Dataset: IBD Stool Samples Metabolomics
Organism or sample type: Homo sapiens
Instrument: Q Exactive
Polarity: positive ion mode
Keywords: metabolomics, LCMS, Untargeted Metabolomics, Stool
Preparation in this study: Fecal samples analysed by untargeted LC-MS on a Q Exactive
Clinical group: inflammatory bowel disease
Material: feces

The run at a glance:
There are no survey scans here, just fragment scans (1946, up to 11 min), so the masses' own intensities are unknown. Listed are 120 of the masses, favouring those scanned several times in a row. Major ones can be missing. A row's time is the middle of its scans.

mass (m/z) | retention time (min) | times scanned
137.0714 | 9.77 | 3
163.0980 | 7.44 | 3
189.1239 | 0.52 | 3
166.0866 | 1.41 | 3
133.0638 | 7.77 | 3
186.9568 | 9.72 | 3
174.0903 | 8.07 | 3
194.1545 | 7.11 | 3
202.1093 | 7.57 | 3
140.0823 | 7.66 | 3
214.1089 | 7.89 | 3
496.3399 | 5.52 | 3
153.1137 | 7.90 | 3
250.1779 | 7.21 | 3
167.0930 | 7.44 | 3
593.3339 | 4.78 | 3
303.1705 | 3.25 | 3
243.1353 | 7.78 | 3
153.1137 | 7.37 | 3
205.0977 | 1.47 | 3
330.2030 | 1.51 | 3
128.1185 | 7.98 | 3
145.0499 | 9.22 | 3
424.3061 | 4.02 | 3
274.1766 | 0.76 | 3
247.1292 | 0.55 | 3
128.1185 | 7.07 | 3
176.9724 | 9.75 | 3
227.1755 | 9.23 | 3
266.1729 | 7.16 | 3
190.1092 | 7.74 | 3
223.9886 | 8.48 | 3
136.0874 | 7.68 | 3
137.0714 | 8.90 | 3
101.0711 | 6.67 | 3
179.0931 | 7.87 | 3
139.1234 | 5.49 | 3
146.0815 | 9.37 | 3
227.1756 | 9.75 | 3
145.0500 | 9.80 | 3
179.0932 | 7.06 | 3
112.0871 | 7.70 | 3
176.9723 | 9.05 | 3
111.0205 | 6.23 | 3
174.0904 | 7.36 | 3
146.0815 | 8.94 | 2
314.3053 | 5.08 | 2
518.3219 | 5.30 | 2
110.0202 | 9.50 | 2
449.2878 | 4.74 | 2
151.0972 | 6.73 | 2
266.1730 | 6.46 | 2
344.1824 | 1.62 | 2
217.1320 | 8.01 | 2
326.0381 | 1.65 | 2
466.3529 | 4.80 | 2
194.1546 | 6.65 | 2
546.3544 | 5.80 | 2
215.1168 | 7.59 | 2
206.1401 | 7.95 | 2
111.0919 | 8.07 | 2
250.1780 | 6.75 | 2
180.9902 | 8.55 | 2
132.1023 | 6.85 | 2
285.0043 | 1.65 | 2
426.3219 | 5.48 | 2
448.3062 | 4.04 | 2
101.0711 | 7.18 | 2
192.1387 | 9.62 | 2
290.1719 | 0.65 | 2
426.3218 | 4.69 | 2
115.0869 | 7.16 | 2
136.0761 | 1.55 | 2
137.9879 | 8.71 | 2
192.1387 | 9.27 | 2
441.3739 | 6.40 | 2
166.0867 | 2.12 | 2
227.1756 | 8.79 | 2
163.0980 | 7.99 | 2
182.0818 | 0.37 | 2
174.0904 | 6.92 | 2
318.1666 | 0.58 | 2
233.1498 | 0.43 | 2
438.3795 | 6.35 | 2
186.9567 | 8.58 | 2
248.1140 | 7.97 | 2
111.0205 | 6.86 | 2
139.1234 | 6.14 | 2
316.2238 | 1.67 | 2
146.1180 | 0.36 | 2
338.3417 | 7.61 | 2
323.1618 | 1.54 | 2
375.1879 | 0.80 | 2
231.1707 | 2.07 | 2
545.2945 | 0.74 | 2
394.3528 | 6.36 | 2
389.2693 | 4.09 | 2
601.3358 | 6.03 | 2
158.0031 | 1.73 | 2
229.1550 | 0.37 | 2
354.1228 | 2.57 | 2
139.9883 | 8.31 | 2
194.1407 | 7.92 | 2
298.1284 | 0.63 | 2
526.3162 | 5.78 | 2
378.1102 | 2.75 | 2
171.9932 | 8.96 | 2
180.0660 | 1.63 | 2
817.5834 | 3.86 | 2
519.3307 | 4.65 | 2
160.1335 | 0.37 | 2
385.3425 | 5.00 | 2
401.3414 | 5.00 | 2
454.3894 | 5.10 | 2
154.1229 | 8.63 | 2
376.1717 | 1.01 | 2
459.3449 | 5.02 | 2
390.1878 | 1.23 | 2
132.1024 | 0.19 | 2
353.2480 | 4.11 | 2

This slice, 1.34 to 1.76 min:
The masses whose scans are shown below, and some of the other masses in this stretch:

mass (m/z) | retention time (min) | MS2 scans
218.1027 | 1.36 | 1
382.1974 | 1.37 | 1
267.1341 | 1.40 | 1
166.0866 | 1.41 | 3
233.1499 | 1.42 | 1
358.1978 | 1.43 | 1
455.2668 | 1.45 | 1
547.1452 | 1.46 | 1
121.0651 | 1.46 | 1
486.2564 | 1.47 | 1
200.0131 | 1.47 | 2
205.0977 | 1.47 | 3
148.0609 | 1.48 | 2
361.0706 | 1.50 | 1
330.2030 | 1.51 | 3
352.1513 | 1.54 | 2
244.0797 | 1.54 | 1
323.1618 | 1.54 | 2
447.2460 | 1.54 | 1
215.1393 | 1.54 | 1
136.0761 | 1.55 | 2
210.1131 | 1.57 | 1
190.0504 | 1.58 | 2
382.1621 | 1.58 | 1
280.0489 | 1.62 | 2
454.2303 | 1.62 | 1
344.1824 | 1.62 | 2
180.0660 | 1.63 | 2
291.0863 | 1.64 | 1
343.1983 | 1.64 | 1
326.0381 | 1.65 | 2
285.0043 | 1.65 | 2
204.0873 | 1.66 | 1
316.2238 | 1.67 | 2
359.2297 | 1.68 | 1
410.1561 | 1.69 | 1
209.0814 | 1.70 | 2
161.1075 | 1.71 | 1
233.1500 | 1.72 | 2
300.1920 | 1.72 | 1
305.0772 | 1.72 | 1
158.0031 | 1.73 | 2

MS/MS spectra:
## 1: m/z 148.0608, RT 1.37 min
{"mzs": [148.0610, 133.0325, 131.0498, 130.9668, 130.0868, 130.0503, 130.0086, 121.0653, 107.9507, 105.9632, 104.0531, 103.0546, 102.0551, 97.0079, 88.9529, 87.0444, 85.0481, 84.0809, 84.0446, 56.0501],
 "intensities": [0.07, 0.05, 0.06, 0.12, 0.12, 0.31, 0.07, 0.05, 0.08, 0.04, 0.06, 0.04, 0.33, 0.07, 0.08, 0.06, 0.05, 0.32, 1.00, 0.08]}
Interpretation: [M+H]+ of C5H9NO4: glutamic acid, NC(CCC(=O)O)C(=O)O. (p = 0.95).
Annotated peaks:
- m/z 56.0501 C3H6N+ (loss of C2H4O4)
- m/z 84.0446 C4H6NO+ (loss of CH2O2 + H2O)
- m/z 87.0444 C4H7O2+ (loss of CH3NO2)
- m/z 102.0551 C4H8NO2+ (loss of CH2O2)
- m/z 130.0503 C5H8NO3+ (loss of H2O)
- m/z 148.0610 C5H10NO4+ precursor
Candidates for C5H9NO4 [M+H]+, with the chance of each:
- glutamic acid, NC(CCC(=O)O)C(=O)O 0.95
- not listed 0.05

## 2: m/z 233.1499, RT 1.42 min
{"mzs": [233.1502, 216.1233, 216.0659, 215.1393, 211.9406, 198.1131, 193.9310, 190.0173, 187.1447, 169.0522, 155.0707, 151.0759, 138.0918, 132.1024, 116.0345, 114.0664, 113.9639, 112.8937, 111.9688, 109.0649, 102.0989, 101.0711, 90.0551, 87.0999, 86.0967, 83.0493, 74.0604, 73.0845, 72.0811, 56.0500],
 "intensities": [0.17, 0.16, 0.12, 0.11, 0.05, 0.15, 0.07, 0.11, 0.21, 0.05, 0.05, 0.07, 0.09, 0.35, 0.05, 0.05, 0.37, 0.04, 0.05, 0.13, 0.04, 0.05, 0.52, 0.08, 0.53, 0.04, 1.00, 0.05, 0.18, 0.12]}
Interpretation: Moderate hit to Thr-Ile, CCC(C)C(NC(=O)C(N)C(C)O)C(=O)O; C10H20N2O4 as [M+H]+. The formula is firmer than the structure. Ambiguous: Threonylleucine (CC(C)CC(NC(=O)C(N)C(C)O)C(=O)O) fits too.
Annotated peaks:
- m/z 56.0500 C3H6N+
- m/z 72.0811 C4H10N+
- m/z 74.0604 C3H8NO+
- m/z 86.0967 C5H12N+
- m/z 90.0551 C3H8NO2+
- m/z 101.0711 C4H9N2O+
- m/z 132.1024 C6H14NO2+
- m/z 151.0759 C9H11O2+
- m/z 155.0707 C8H11O3+
- m/z 187.1447 C9H19N2O2+ (loss of CH2O2)
- m/z 198.1131 C10H16NO3+ (loss of H2O + NH3)
- m/z 215.1393 C10H19N2O3+ (loss of H2O)
- m/z 233.1502 C10H21N2O4+ precursor

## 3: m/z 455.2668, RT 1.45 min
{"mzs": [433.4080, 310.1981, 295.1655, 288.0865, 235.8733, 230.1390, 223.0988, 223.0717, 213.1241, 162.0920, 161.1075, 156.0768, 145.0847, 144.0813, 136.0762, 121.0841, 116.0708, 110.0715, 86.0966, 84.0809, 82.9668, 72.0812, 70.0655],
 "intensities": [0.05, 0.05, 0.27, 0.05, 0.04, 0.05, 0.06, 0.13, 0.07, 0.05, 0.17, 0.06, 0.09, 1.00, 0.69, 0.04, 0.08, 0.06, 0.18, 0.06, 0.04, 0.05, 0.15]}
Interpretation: Fragments with one fitting formula: 161.1075 C10H13N2+, 156.0768 C6H10N3O2+, 144.0813 C10H10N+, 136.0762 C8H10NO+, 116.0708 C5H10NO2+, 110.0715 C5H8N3+, 86.0966 C5H12N+, 84.0809 C5H10N+, 70.0655 C4H8N+. Ranked ion formulas (unconfirmed): C25H35N4O4+ 0.09. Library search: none.

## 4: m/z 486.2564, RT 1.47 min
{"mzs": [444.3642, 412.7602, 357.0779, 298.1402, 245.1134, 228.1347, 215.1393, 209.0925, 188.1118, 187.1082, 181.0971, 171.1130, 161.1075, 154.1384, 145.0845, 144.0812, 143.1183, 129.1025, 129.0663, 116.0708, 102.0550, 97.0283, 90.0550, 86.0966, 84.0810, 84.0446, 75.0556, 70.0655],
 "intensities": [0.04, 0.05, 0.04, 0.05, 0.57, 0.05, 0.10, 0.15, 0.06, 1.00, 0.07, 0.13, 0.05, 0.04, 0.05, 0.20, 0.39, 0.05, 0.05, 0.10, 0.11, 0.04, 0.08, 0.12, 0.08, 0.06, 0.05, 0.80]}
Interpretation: Ion C21H36N5O8+, likely [M+H]+ of C21H35N5O8; structure open. (p = 0.94).
Annotated peaks:
- m/z 70.0655 C4H8N+
- m/z 75.0556 C2H7N2O+
- m/z 84.0446 C4H6NO+
- m/z 84.0810 C5H10N+
- m/z 86.0966 C5H12N+
- m/z 90.0550 C3H8NO2+
- m/z 97.0283 C5H5O2+
- m/z 102.0550 C4H8NO2+
- m/z 116.0708 C5H10NO2+
- m/z 129.0663 C5H9N2O2+
- m/z 129.1025 C6H13N2O+
- m/z 143.1183 C7H15N2O+
- m/z 144.0812 C10H10N+
- m/z 161.1075 C10H13N2+
- m/z 171.1130 C8H15N2O2+
- m/z 181.0971 C9H13N2O2+
- m/z 187.1082 C8H15N2O3+
- m/z 209.0925 C10H13N2O3+
- m/z 215.1393 C10H19N2O3+
- m/z 228.1347 C10H18N3O3+
- m/z 245.1134 C10H17N2O5+
- m/z 298.1402 C13H20N3O5+

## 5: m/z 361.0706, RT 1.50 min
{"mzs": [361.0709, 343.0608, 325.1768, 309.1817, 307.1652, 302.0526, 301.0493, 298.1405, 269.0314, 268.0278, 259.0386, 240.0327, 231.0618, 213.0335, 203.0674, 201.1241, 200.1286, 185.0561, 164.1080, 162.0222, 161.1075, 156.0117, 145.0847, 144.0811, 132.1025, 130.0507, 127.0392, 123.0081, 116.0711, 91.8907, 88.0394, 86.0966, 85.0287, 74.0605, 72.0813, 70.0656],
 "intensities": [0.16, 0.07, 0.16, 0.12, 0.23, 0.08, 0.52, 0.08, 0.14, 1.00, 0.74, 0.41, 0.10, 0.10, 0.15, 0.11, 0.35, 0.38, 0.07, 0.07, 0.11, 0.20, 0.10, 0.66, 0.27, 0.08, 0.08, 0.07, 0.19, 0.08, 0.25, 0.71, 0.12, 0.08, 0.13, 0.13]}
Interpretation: Ion C13H17N2O8S+, likely [M+H]+ of C13H16N2O8S; structure open. (p = 0.73).
Annotated peaks:
- m/z 70.0656 C4H8N+
- m/z 72.0813 C4H10N+
- m/z 74.0605 C3H8NO+
- m/z 85.0287 C4H5O2+
- m/z 86.0966 C5H12N+
- m/z 88.0394 C3H6NO2+
- m/z 116.0711 C5H10NO2+
- m/z 127.0392 C6H7O3+
- m/z 130.0507 C5H8NO3+
- m/z 144.0811 C10H10N+
- m/z 156.0117 C6H6NO2S+
- m/z 161.1075 C10H13N2+
- m/z 162.0222 C5H8NO3S+
- m/z 164.1080 C10H14NO+
- m/z 185.0561 C7H9N2O4+
- m/z 203.0674 C7H11N2O5+
- m/z 213.0335 C8H9N2O3S+
- m/z 231.0618 C8H11N2O6+
- m/z 240.0327 C10H10NO4S+
- m/z 259.0386 C9H11N2O5S+
- m/z 268.0278 C11H10NO5S+ (loss of C2H7NO3)
- m/z 301.0493 C11H13N2O6S+ (loss of C2H4O2)
- m/z 343.0608 C13H15N2O7S+ (loss of H2O)
- m/z 361.0709 C13H17N2O8S+ precursor

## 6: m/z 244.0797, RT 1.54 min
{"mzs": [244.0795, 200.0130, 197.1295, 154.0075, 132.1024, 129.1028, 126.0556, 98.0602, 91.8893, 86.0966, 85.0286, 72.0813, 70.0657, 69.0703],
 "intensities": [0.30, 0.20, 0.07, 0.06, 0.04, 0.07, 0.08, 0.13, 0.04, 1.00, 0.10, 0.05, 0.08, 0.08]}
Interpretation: Ion formula probably C9H11N5NaO2+. Another ion of the same compound would help confirm this. Much of the strong signal is not assigned to this ion.

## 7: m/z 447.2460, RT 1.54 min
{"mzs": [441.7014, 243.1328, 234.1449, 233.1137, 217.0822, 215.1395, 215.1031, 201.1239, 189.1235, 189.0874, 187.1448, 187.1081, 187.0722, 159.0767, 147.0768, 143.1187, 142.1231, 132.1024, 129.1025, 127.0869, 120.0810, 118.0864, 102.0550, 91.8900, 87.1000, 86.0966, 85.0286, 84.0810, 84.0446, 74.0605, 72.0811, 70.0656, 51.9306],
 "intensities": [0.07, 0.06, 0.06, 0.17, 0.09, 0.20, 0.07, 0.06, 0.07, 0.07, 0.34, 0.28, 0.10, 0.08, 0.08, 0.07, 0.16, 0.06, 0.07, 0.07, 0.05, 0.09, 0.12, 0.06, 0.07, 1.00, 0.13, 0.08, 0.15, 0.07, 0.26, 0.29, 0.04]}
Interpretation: Ion C19H35N4O8+, likely [M+H]+ of C19H34N4O8; structure open. (p = 0.95).
Annotated peaks:
- m/z 70.0656 C4H8N+
- m/z 72.0811 C4H10N+
- m/z 74.0605 C3H8NO+
- m/z 84.0446 C4H6NO+
- m/z 84.0810 C5H10N+
- m/z 85.0286 C4H5O2+
- m/z 86.0966 C5H12N+
- m/z 102.0550 C4H8NO2+
- m/z 118.0864 C5H12NO2+
- m/z 120.0810 C8H10N+
- m/z 127.0869 C6H11N2O+
- m/z 129.1025 C6H13N2O+
- m/z 132.1024 C6H14NO2+
- m/z 142.1231 C8H16NO+
- m/z 143.1187 C7H15N2O+
- m/z 147.0768 C5H11N2O3+
- m/z 159.0767 C6H11N2O3+
- m/z 187.0722 C7H11N2O4+
- m/z 187.1081 C8H15N2O3+
- m/z 187.1448 C9H19N2O2+
- m/z 189.0874 C7H13N2O4+
- m/z 189.1235 C8H17N2O3+
- m/z 201.1239 C9H17N2O3+
- m/z 215.1031 C9H15N2O4+
- m/z 215.1395 C10H19N2O3+
- m/z 217.0822 C8H13N2O5+
- m/z 233.1137 C9H17N2O5+
- m/z 234.1449 C9H20N3O4+

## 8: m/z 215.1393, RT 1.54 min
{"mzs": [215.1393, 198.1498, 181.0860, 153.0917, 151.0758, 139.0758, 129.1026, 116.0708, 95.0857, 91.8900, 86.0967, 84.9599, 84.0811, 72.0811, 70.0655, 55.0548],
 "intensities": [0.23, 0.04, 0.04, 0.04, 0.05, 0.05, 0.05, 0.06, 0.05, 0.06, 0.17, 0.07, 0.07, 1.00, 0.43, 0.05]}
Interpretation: Ion C10H19N2O3+, likely [M+H]+ of C10H18N2O3; structure open. (p = 0.97). Class: Carboxylic acids and derivatives.
Annotated peaks:
- m/z 55.0548 C4H7+
- m/z 70.0655 C4H8N+
- m/z 72.0811 C4H10N+
- m/z 84.0811 C5H10N+
- m/z 86.0967 C5H12N+
- m/z 95.0857 C7H11+
- m/z 116.0708 C5H10NO2+ (loss of C5H9NO)
- m/z 129.1026 C6H13N2O+ (loss of C4H6O2)
- m/z 139.0758 C8H11O2+ (loss of C2H8N2O)
- m/z 151.0758 C9H11O2+
- m/z 153.0917 C9H13O2+ (loss of CH6N2O)
- m/z 215.1393 C10H19N2O3+ precursor

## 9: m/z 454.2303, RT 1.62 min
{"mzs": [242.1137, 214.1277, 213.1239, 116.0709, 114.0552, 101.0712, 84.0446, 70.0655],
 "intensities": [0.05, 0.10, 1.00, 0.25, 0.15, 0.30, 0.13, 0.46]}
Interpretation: Ion formula C20H32N5O7+; adduct and structure open. (p = 0.98). Class: Polypeptides.
Annotated peaks:
- m/z 70.0655 C4H8N+
- m/z 84.0446 C4H6NO+
- m/z 101.0712 C4H9N2O+
- m/z 114.0552 C5H8NO2+
- m/z 116.0709 C5H10NO2+
- m/z 213.1239 C10H17N2O3+
- m/z 242.1137 C10H16N3O4+

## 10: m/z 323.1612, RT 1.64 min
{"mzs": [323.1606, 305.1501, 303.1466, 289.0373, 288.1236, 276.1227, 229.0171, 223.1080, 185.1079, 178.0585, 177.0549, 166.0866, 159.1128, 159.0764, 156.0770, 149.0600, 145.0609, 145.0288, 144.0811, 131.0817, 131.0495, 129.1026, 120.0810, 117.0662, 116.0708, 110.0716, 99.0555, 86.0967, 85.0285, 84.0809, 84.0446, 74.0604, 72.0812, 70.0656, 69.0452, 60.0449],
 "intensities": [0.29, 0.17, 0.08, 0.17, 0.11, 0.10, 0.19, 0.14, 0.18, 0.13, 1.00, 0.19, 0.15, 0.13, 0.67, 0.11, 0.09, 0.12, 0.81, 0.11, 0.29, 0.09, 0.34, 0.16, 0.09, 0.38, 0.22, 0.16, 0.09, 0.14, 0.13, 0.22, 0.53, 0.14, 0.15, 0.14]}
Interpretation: Losses from the precursor: H2O to 305.1501, H2O + NH3 to 288.1236, C8H13NO5 to 120.0810. Fragments with one fitting formula: 159.1128 C7H15N2O2+, 159.0764 C6H11N2O3+, 156.0770 C6H10N3O2+, 145.0609 C5H9N2O3+, 144.0811 C10H10N+, 131.0817 C5H11N2O2+, 129.1026 C6H13N2O+, 120.0810 C8H10N+, 117.0662 C4H9N2O2+, 116.0708 C5H10NO2+, 110.0716 C5H8N3+, 99.0555 C4H7N2O+, 86.0967 C5H12N+, 85.0285 C4H5O2+, 84.0809 C5H10N+, 84.0446 C4H6NO+, 74.0604 C3H8NO+, 72.0812 C4H10N+, 70.0656 C4H8N+, 69.0452 C3H5N2+, 60.0449 C2H6NO+. No confident formula. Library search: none.

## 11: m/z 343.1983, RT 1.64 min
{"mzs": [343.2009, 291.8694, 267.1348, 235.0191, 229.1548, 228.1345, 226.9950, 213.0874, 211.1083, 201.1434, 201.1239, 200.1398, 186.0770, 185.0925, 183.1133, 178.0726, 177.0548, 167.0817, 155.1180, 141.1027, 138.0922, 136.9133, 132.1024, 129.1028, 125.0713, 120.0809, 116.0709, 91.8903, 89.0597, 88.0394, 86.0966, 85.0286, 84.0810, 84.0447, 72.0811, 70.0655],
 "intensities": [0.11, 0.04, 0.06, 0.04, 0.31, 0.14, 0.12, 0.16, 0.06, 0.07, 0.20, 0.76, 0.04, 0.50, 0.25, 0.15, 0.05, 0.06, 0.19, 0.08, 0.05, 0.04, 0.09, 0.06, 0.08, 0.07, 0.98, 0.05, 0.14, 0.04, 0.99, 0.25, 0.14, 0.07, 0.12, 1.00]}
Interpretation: Ion C15H27N4O5+, likely [M+H]+ of C15H26N4O5; structure open. (p = 0.96). Class: Carboxylic acids and derivatives.
Annotated peaks:
- m/z 70.0655 C4H8N+
- m/z 72.0811 C4H10N+
- m/z 84.0447 C4H6NO+
- m/z 84.0810 C5H10N+
- m/z 85.0286 C4H5O2+
- m/z 86.0966 C5H12N+
- m/z 88.0394 C3H6NO2+
- m/z 89.0597 C4H9O2+
- m/z 116.0709 C5H10NO2+
- m/z 120.0809 C8H10N+
- m/z 125.0713 C6H9N2O+
- m/z 129.1028 C6H13N2O+
- m/z 132.1024 C6H14NO2+
- m/z 138.0922 C8H12NO+
- m/z 141.1027 C7H13N2O+
- m/z 155.1180 C8H15N2O+
- m/z 167.0817 C8H11N2O2+
- m/z 177.0548 C10H9O3+
- m/z 183.1133 C9H15N2O2+
- m/z 185.0925 C8H13N2O3+
- m/z 186.0770 C8H12NO4+
- m/z 200.1398 C9H18N3O2+
- m/z 201.1239 C9H17N2O3+
- m/z 211.1083 C10H15N2O3+
- m/z 213.0874 C9H13N2O4+
- m/z 228.1345 C10H18N3O3+
- m/z 229.1548 C11H21N2O3+
- m/z 267.1348 C13H19N2O4+ (loss of C2H8N2O)
- m/z 343.2009 C15H27N4O5+ precursor
Candidates for C15H26N4O5 [M+H]+, with the chance of each:
- Asn-Ile-Pro, CCC(C)C(NC(=O)C(N)CC(N)=O)C(=O)N1CCCC1C(=O)O 0.11
- Asn-Leu-Pro, CC(C)CC(NC(=O)C(N)CC(N)=O)C(=O)N1CCCC1C(=O)O 0.06
- not listed 0.83

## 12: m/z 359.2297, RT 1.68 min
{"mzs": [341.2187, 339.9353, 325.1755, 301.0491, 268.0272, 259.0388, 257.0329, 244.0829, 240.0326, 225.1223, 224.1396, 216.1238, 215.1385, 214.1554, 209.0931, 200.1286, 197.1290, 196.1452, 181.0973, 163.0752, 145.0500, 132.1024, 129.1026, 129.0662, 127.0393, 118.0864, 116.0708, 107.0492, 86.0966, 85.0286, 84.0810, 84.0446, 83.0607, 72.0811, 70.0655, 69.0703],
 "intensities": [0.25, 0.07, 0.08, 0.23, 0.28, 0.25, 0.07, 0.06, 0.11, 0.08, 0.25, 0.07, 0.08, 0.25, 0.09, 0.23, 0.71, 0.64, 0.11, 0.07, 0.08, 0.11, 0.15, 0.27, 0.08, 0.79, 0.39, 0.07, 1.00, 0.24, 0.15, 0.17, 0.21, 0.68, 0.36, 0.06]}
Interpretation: Ion C16H31N4O5+, likely [M+H]+ of C16H30N4O5; structure open. (p = 0.95).
Annotated peaks:
- m/z 69.0703 C5H9+
- m/z 70.0655 C4H8N+
- m/z 72.0811 C4H10N+
- m/z 83.0607 C4H7N2+
- m/z 84.0446 C4H6NO+
- m/z 84.0810 C5H10N+
- m/z 85.0286 C4H5O2+
- m/z 86.0966 C5H12N+
- m/z 107.0492 C7H7O+
- m/z 116.0708 C5H10NO2+
- m/z 118.0864 C5H12NO2+
- m/z 127.0393 C6H7O3+
- m/z 129.0662 C5H9N2O2+
- m/z 129.1026 C6H13N2O+
- m/z 132.1024 C6H14NO2+
- m/z 145.0500 C6H9O4+
- m/z 163.0752 C10H11O2+
- m/z 181.0973 C9H13N2O2+
- m/z 196.1452 C10H18N3O+
- m/z 197.1290 C10H17N2O2+
- m/z 200.1286 C10H18NO3+
- m/z 214.1554 C10H20N3O2+
- m/z 215.1385 C10H19N2O3+
- m/z 216.1238 C10H18NO4+
- m/z 224.1396 C11H18N3O2+
- m/z 341.2187 C16H29N4O4+ (loss of H2O)
Candidates for C16H30N4O5 [M+H]+, with the chance of each:
- Gln-Leu-Val, CC(C)CC(NC(=O)C(N)CCC(N)=O)C(=O)NC(C(=O)O)C(C)C 0.12
- Gln-Ile-Val, CCC(C)C(NC(=O)C(N)CCC(N)=O)C(=O)NC(C(=O)O)C(C)C 0.08
- not listed 0.80

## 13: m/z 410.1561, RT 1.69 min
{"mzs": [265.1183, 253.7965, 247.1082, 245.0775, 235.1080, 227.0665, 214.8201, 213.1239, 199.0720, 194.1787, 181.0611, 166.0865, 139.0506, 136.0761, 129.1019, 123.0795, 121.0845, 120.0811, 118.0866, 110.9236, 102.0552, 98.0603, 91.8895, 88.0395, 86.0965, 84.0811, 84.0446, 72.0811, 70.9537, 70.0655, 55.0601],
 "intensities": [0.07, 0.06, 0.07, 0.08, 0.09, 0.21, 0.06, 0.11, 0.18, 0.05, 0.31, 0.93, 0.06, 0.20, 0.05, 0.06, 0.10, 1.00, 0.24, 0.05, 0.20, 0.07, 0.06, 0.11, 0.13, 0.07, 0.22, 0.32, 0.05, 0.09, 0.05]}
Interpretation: [M+H]+ of C18H23N3O8; probably Glu-Asp-Phe, NC(CCC(=O)O)C(=O)NC(CC(=O)O)C(=O)NC(Cc1ccccc1)C(=O)O or a near isomer. (p = 0.72). Class: Polypeptides.
Annotated peaks:
- m/z 70.0655 C4H8N+
- m/z 72.0811 C4H10N+
- m/z 84.0446 C4H6NO+
- m/z 84.0811 C5H10N+
- m/z 86.0965 C5H12N+
- m/z 88.0395 C3H6NO2+
- m/z 98.0603 C5H8NO+
- m/z 102.0552 C4H8NO2+
- m/z 118.0866 C5H12NO2+
- m/z 120.0811 C8H10N+
- m/z 129.1019 C6H13N2O+
- m/z 136.0761 C8H10NO+
- m/z 139.0506 C6H7N2O2+
- m/z 166.0865 C9H12NO2+
- m/z 181.0611 C8H9N2O3+
- m/z 199.0720 C8H11N2O4+
- m/z 213.1239 C10H17N2O3+
- m/z 227.0665 C9H11N2O5+
- m/z 235.1080 C12H15N2O3+
- m/z 245.0775 C9H13N2O6+
- m/z 247.1082 C13H15N2O3+
- m/z 265.1183 C13H17N2O4+

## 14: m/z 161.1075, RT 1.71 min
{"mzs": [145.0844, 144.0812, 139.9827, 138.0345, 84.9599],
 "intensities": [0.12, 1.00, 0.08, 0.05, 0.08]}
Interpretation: Ion C10H13N2+, likely [M+H]+ of C10H12N2; structure open. (p = 0.96).
Annotated peaks:
- m/z 144.0812 C10H10N+ (loss of NH3)
Candidates for C10H12N2 [M+H]+, with the chance of each:
- Tryptamine, NCCc1c[nH]c2ccccc12 0.37
- 1-(1H-indol-3-yl)ethanamine, CC(N)c1c[nH]c2ccccc12 0.03
- not listed 0.60

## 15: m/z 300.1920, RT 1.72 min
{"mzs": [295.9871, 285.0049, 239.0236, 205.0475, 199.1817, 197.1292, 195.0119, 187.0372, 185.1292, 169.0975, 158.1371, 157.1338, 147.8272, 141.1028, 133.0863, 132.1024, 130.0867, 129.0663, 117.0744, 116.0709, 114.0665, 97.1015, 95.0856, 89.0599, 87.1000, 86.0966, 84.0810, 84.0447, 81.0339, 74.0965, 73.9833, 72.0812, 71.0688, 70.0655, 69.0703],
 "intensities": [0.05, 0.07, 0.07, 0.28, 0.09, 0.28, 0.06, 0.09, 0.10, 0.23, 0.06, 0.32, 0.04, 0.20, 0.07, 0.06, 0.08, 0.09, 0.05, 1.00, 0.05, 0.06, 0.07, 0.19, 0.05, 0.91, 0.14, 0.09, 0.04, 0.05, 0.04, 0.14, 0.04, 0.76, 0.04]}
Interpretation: Ion C14H26N3O4+, likely [M+H]+ of C14H25N3O4; structure open. (p = 0.95).
Annotated peaks:
- m/z 69.0703 C5H9+
- m/z 70.0655 C4H8N+
- m/z 72.0812 C4H10N+
- m/z 74.0965 C4H12N+
- m/z 81.0339 C5H5O+
- m/z 84.0447 C4H6NO+
- m/z 84.0810 C5H10N+
- m/z 86.0966 C5H12N+
- m/z 95.0856 C7H11+
- m/z 97.1015 C7H13+
- m/z 114.0665 C4H8N3O+
- m/z 116.0709 C5H10NO2+
- m/z 129.0663 C5H9N2O2+
- m/z 130.0867 C6H12NO2+
- m/z 132.1024 C6H14NO2+
- m/z 141.1028 C7H13N2O+
- m/z 157.1338 C8H17N2O+
- m/z 169.0975 C8H13N2O2+
- m/z 185.1292 C9H17N2O2+
- m/z 197.1292 C10H17N2O2+
- m/z 199.1817 C11H23N2O+
Candidates for C14H25N3O4 [M+H]+, with the chance of each:
- Ala-Ile-Pro, CCC(C)C(NC(=O)C(C)N)C(=O)N1CCCC1C(=O)O 0.50
- Ala-Leu-Pro, CC(C)CC(NC(=O)C(C)N)C(=O)N1CCCC1C(=O)O 0.04
- Leu-Ala-Pro, CC(C)CC(N)C(=O)NC(C)C(=O)N1CCCC1C(=O)O 0.03
- not listed 0.43

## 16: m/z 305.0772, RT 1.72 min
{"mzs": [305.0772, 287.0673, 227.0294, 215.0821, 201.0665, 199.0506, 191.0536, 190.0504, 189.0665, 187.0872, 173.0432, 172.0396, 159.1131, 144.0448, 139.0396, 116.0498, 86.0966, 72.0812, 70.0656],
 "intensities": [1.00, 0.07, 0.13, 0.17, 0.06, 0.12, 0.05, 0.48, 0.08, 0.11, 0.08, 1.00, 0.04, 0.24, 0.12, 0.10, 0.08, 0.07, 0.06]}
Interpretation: Ion C14H13N2O6+, likely [M+H]+ of C14H12N2O6; structure open. (p = 0.96). Class: Carboxylic acids and derivatives.
Annotated peaks:
- m/z 70.0656 C4H8N+
- m/z 116.0498 C8H6N+
- m/z 139.0396 C7H7O3+
- m/z 144.0448 C9H6NO+
- m/z 172.0396 C10H6NO2+
- m/z 187.0872 C11H11N2O+
- m/z 189.0665 C10H9N2O2+
- m/z 190.0504 C10H8NO3+
- m/z 199.0506 C11H7N2O2+
- m/z 201.0665 C11H9N2O2+
- m/z 215.0821 C12H11N2O2+ (loss of C2H2O4)
- m/z 227.0294 C8H7N2O6+ (loss of C6H6)
- m/z 287.0673 C14H11N2O5+ (loss of H2O)
- m/z 305.0772 C14H13N2O6+ precursor
Candidates for C14H12N2O6 [M+H]+, with the chance of each:
- 2-(2-oxo-1,2-dihydroquinoline-4-carboxamido)succinic acid, O=C(O)CC(NC(=O)c1cc(O)nc2ccccc12)C(=O)O 0.30
- not listed 0.70

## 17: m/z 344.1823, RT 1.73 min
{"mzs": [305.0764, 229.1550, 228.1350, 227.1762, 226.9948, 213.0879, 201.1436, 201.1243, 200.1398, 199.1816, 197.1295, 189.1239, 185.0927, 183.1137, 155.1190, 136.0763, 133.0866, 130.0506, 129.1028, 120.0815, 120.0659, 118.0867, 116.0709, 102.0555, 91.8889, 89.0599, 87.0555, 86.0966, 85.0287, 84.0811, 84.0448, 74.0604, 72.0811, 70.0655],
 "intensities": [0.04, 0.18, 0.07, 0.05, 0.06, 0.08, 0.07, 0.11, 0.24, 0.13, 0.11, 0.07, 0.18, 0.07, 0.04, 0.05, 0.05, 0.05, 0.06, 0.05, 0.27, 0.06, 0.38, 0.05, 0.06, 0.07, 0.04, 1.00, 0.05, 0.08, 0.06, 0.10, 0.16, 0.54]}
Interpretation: Ion C15H26N3O6+, likely [M+H]+ of C15H25N3O6; structure open. (p = 0.94).
Annotated peaks:
- m/z 70.0655 C4H8N+
- m/z 72.0811 C4H10N+
- m/z 74.0604 C3H8NO+
- m/z 84.0448 C4H6NO+
- m/z 84.0811 C5H10N+
- m/z 85.0287 C4H5O2+
- m/z 86.0966 C5H12N+
- m/z 87.0555 C3H7N2O+
- m/z 89.0599 C4H9O2+
- m/z 102.0555 C4H8NO2+
- m/z 116.0709 C5H10NO2+
- m/z 118.0867 C5H12NO2+
- m/z 120.0659 C4H10NO3+
- m/z 120.0815 C8H10N+
- m/z 129.1028 C6H13N2O+
- m/z 130.0506 C5H8NO3+
- m/z 133.0866 C6H13O3+
- m/z 136.0763 C8H10NO+
- m/z 155.1190 C8H15N2O+
- m/z 183.1137 C9H15N2O2+
- m/z 185.0927 C8H13N2O3+
- m/z 189.1239 C8H17N2O3+
- m/z 197.1295 C10H17N2O2+
- m/z 199.1816 C11H23N2O+
- m/z 200.1398 C9H18N3O2+
- m/z 201.1243 C9H17N2O3+
- m/z 213.0879 C9H13N2O4+
- m/z 227.1762 C12H23N2O2+
- m/z 228.1350 C10H18N3O3+
- m/z 229.1550 C11H21N2O3+

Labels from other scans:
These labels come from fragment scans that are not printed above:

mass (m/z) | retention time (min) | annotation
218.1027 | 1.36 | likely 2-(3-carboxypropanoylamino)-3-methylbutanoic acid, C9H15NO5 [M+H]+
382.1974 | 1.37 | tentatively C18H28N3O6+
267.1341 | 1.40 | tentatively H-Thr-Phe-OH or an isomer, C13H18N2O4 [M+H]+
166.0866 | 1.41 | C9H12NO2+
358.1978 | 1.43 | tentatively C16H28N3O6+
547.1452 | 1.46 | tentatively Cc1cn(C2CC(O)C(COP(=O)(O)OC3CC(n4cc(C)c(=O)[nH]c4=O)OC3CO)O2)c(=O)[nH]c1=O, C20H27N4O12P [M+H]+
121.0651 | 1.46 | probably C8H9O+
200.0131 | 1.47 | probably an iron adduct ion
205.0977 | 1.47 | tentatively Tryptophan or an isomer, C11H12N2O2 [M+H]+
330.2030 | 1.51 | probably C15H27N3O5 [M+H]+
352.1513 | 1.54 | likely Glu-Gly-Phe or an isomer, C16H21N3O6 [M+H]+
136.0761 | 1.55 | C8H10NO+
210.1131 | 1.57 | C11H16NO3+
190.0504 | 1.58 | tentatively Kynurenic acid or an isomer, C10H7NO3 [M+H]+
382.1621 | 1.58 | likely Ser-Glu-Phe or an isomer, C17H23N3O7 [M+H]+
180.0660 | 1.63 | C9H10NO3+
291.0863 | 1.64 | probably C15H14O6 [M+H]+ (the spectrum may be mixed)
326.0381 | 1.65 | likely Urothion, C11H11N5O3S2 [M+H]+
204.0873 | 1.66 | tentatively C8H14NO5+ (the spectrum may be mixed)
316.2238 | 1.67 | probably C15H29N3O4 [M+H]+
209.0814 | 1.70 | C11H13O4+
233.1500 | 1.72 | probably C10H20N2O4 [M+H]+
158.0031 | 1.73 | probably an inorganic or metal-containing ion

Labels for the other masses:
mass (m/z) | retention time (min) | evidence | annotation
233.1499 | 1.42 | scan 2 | tentatively Thr-Ile or an isomer, C10H20N2O4 [M+H]+
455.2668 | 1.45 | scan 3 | unassigned
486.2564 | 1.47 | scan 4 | probably C21H35N5O8 [M+H]+
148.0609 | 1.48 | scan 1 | glutamic acid, C5H9NO4 [M+H]+
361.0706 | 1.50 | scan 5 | probably C13H16N2O8S [M+H]+
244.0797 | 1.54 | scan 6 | tentatively C9H11N5NaO2+ (the spectrum may be mixed)
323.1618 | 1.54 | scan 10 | unassigned
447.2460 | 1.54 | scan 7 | probably C19H34N4O8 [M+H]+
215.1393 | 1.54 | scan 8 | probably C10H18N2O3 [M+H]+
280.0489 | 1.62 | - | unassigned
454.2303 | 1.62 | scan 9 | C20H32N5O7+
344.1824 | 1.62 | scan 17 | probably C15H25N3O6 [M+H]+
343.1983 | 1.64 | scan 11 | probably C15H26N4O5 [M+H]+
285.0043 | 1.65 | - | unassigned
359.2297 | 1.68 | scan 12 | probably C16H30N4O5 [M+H]+
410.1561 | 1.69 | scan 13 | likely Glu-Asp-Phe or an isomer, C18H23N3O8 [M+H]+
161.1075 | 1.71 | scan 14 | probably C10H12N2 [M+H]+
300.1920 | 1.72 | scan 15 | probably C14H25N3O4 [M+H]+
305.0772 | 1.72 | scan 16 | probably C14H12N2O6 [M+H]+